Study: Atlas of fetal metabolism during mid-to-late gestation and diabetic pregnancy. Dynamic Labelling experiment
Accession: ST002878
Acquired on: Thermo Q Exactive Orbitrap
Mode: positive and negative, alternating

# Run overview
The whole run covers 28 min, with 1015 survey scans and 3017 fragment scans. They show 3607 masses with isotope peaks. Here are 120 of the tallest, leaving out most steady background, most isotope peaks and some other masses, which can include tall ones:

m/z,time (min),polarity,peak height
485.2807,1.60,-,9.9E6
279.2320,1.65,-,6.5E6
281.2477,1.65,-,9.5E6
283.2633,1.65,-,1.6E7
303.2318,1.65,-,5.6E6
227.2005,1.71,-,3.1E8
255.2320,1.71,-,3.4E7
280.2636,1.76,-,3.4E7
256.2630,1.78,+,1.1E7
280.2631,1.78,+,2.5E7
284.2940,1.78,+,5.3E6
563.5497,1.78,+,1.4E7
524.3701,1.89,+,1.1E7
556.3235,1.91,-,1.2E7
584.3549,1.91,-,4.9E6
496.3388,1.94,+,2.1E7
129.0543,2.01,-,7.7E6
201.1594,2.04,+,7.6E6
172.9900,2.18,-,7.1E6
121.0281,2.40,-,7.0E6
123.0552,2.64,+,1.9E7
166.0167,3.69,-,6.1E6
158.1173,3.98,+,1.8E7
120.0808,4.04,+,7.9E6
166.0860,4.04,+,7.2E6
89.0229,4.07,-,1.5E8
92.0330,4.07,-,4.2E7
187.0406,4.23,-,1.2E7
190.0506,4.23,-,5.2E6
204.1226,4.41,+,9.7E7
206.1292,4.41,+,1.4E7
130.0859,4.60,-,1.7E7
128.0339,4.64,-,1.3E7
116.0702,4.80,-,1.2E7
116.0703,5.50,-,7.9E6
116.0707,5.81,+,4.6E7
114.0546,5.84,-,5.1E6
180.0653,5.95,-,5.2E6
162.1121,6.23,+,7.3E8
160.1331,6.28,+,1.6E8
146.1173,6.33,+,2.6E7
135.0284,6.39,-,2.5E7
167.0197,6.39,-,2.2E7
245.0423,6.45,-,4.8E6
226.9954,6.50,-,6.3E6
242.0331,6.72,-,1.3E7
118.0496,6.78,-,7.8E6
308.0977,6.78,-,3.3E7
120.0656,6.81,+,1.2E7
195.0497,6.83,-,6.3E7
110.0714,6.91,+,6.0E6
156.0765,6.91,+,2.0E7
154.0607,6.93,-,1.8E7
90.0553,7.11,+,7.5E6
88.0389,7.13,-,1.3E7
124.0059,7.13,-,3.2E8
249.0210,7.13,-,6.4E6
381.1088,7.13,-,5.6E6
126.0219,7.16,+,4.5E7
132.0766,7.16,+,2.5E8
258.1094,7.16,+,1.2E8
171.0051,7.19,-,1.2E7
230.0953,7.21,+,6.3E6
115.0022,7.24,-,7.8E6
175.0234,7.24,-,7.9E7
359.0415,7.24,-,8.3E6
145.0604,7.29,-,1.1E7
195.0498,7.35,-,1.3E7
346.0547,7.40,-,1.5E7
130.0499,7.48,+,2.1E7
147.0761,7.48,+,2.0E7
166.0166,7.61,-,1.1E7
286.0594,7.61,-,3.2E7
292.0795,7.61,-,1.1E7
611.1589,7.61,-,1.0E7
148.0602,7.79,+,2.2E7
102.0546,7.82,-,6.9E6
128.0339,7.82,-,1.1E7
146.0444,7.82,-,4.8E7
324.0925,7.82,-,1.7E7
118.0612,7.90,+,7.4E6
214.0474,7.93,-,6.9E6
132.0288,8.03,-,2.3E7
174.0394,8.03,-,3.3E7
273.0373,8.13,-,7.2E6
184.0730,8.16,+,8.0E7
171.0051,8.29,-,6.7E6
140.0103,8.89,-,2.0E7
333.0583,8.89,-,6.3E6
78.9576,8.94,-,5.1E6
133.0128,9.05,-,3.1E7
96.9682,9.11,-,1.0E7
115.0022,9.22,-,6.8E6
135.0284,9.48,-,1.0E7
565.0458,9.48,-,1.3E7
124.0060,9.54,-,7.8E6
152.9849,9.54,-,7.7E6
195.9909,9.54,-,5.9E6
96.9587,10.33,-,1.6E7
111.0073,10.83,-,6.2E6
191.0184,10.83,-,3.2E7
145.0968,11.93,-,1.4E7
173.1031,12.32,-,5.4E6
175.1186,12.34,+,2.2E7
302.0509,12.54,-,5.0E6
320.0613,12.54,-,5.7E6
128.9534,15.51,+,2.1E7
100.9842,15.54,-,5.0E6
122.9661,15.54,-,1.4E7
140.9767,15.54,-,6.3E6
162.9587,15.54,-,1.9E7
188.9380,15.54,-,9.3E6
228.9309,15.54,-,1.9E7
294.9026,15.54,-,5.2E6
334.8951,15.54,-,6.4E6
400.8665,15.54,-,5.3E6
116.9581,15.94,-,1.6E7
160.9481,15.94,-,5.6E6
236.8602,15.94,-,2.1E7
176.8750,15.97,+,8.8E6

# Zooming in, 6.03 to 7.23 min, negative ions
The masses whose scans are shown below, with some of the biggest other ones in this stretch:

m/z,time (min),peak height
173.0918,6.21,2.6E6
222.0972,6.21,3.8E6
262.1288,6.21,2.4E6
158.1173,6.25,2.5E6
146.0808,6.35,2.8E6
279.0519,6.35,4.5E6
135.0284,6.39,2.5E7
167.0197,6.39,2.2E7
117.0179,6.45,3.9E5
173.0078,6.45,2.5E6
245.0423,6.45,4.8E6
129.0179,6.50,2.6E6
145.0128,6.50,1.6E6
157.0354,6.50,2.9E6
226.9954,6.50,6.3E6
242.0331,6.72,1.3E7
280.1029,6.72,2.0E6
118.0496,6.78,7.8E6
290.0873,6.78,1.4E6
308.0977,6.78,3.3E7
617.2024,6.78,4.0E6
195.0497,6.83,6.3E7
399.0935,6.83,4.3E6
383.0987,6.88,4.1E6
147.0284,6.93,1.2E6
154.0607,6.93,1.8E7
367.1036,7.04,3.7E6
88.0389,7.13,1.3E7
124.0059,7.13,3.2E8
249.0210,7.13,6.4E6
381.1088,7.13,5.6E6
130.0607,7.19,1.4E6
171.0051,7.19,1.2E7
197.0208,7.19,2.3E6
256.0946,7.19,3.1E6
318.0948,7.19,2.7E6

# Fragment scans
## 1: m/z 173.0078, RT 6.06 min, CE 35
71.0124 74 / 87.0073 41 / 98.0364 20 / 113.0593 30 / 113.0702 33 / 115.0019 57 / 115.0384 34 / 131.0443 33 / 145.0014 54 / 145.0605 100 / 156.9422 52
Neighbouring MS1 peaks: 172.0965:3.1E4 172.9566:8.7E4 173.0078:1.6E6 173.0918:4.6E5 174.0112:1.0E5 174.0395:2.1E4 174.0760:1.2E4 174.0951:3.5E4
Best ion formula, uncertain: C6H5O6-. This scan alone may not settle the call. Some main peaks are unassigned, so the spectrum may be mixed.

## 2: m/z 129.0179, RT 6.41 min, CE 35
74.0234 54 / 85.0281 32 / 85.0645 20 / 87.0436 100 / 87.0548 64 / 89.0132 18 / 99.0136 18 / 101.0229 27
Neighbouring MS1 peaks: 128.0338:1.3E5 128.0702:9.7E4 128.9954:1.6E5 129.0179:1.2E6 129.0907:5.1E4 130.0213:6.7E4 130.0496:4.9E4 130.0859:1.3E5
Precursor loses CO to 101.0229, CO2 to 85.0281.

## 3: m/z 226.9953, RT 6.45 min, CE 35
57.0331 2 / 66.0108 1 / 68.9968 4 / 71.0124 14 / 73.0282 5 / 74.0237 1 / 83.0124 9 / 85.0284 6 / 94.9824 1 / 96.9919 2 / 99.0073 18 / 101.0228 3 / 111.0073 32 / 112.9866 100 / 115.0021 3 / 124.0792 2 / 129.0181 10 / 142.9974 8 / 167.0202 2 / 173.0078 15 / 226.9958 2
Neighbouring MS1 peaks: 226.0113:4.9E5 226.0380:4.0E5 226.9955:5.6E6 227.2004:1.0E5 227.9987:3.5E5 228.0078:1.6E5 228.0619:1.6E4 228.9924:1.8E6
Best ion formula, uncertain: C6H8ClO7-. This ion alone may not settle the call.

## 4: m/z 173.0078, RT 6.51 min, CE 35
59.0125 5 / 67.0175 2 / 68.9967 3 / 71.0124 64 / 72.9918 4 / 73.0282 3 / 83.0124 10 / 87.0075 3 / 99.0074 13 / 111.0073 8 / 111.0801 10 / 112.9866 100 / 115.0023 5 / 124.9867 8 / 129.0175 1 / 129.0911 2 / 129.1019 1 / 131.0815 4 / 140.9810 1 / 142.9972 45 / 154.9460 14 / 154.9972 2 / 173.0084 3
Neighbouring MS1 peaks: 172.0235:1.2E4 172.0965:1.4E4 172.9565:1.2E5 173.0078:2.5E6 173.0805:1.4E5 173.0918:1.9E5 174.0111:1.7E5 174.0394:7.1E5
The ion is C6H5O6-. This scan alone may not settle the call.

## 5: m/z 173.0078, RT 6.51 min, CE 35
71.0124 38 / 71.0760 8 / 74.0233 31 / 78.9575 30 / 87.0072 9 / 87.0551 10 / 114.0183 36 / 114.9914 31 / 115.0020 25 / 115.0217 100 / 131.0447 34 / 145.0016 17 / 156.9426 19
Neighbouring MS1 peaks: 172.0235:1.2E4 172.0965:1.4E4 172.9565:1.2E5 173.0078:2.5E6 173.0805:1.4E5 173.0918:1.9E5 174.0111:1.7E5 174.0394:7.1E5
The ion is C6H5O6-. This scan alone may not settle the call. Some main peaks are unassigned, so the spectrum may be mixed.

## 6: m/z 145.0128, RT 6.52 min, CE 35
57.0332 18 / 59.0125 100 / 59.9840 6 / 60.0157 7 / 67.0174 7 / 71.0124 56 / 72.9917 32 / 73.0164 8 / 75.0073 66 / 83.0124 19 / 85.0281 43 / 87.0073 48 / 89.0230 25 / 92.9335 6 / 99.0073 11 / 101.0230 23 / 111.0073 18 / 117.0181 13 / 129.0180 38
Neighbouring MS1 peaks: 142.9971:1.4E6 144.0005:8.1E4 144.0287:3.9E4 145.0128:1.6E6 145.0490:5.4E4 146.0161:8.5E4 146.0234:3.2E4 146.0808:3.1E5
Best ion formula, uncertain: C5H5O5-. This ion alone may not settle the call.

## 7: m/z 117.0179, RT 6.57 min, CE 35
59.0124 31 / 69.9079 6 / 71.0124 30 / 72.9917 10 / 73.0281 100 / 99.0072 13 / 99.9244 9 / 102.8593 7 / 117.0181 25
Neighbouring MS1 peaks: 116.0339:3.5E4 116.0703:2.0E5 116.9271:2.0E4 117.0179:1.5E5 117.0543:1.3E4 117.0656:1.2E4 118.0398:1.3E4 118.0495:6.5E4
Precursor loses H2O to 99.0072, CO2 to 73.0281, CH2O2 to 71.0124.

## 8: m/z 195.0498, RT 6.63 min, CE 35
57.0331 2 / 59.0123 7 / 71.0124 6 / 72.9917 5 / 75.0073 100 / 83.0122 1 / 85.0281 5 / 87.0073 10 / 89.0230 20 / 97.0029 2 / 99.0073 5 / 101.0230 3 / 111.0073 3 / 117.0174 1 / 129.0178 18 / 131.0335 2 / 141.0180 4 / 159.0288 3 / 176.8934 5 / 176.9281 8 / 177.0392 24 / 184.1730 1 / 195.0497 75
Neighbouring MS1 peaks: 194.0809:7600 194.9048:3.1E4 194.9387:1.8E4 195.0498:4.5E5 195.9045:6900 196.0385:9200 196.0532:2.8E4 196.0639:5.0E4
The ion is C6H11O7-. This scan alone may not settle the call.

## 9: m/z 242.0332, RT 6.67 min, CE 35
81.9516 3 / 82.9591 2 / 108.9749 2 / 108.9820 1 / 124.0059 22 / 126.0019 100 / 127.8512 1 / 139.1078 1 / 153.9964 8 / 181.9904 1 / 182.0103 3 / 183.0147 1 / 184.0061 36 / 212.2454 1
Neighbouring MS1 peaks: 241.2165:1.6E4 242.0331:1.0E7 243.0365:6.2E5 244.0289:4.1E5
Reads as iron adduct ion (FeC6H15N2O3Na-).

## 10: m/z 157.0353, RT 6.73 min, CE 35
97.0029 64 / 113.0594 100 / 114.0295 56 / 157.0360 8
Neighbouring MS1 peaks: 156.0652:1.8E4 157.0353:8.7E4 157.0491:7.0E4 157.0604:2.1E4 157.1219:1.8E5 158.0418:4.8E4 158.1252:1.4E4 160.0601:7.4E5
The ion is C4H5N4O3-. This scan alone may not settle the call. The spectrum may be mixed.

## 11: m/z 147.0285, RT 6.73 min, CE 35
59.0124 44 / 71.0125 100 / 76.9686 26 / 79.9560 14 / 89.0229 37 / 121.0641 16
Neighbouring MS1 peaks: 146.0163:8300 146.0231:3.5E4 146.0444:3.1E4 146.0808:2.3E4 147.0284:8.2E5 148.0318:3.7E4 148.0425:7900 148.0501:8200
Best ion formula, uncertain: C5H7O5-.

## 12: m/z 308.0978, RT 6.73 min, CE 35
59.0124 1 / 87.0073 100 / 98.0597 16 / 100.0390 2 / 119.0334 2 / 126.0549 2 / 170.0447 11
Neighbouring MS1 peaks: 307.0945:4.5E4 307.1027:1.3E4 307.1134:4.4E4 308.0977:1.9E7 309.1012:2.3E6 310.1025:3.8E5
Best ion formula, uncertain: C11H18NO9-. This ion alone may not settle the call.

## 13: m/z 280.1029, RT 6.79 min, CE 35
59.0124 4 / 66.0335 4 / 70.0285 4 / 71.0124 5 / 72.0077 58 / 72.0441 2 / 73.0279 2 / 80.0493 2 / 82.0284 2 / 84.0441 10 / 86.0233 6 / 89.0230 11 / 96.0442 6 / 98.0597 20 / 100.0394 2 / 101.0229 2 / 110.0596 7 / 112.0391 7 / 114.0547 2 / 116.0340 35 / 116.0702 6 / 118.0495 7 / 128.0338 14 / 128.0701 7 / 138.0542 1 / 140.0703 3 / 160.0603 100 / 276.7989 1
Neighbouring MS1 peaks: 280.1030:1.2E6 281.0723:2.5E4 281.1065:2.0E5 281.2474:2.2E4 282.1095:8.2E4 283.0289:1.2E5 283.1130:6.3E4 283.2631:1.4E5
C10H18NO8-; most likely C10H19NO8 as [M-H]-. No structure assigned.

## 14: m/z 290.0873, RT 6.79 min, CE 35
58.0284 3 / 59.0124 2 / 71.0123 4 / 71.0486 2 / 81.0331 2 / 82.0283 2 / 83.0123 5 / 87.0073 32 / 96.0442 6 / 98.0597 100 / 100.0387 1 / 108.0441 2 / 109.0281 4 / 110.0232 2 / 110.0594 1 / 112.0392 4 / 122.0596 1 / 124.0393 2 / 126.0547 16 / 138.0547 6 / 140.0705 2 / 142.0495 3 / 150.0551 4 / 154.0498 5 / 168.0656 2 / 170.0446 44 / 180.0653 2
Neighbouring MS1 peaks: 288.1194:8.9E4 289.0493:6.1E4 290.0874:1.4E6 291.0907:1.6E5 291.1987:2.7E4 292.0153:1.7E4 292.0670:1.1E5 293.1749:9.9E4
The ion is C11H16NO8-. This ion alone may not settle the call.

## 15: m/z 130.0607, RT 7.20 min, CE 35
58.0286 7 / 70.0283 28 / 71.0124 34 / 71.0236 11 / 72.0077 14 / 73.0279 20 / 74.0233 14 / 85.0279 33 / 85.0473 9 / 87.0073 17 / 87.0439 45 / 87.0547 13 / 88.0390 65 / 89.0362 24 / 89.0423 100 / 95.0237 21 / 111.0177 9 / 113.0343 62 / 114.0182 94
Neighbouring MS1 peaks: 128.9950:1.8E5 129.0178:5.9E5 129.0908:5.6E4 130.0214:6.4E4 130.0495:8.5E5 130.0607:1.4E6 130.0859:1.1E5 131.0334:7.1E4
Precursor loses NH3 to 113.0343, H2O + NH3 to 95.0237, HNCO to 87.0547.

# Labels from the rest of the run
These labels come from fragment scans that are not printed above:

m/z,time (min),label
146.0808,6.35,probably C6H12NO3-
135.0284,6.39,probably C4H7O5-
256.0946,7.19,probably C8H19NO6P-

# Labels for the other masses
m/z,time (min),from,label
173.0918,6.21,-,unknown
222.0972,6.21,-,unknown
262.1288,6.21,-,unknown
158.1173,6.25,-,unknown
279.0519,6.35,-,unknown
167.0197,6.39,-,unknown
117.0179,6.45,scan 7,unknown
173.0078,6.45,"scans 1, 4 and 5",tentatively C6H5O6- (the spectrum may be mixed)
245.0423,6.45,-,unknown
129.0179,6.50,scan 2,unknown
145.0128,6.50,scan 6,tentatively C5H5O5-
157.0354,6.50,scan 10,probably C4H5N4O3- (the spectrum may be mixed)
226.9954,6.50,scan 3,tentatively C6H8ClO7-
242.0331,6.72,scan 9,probably an iron adduct ion
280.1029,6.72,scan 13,probably C10H19NO8 [M-H]-
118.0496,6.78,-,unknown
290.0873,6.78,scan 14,probably C11H16NO8-
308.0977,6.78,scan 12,tentatively C11H18NO9-
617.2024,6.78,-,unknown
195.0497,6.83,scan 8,probably C6H11O7-
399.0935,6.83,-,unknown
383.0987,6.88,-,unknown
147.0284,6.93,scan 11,tentatively C5H7O5-
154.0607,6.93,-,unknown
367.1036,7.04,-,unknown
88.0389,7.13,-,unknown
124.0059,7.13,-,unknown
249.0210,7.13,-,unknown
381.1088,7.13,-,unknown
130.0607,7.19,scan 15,unknown
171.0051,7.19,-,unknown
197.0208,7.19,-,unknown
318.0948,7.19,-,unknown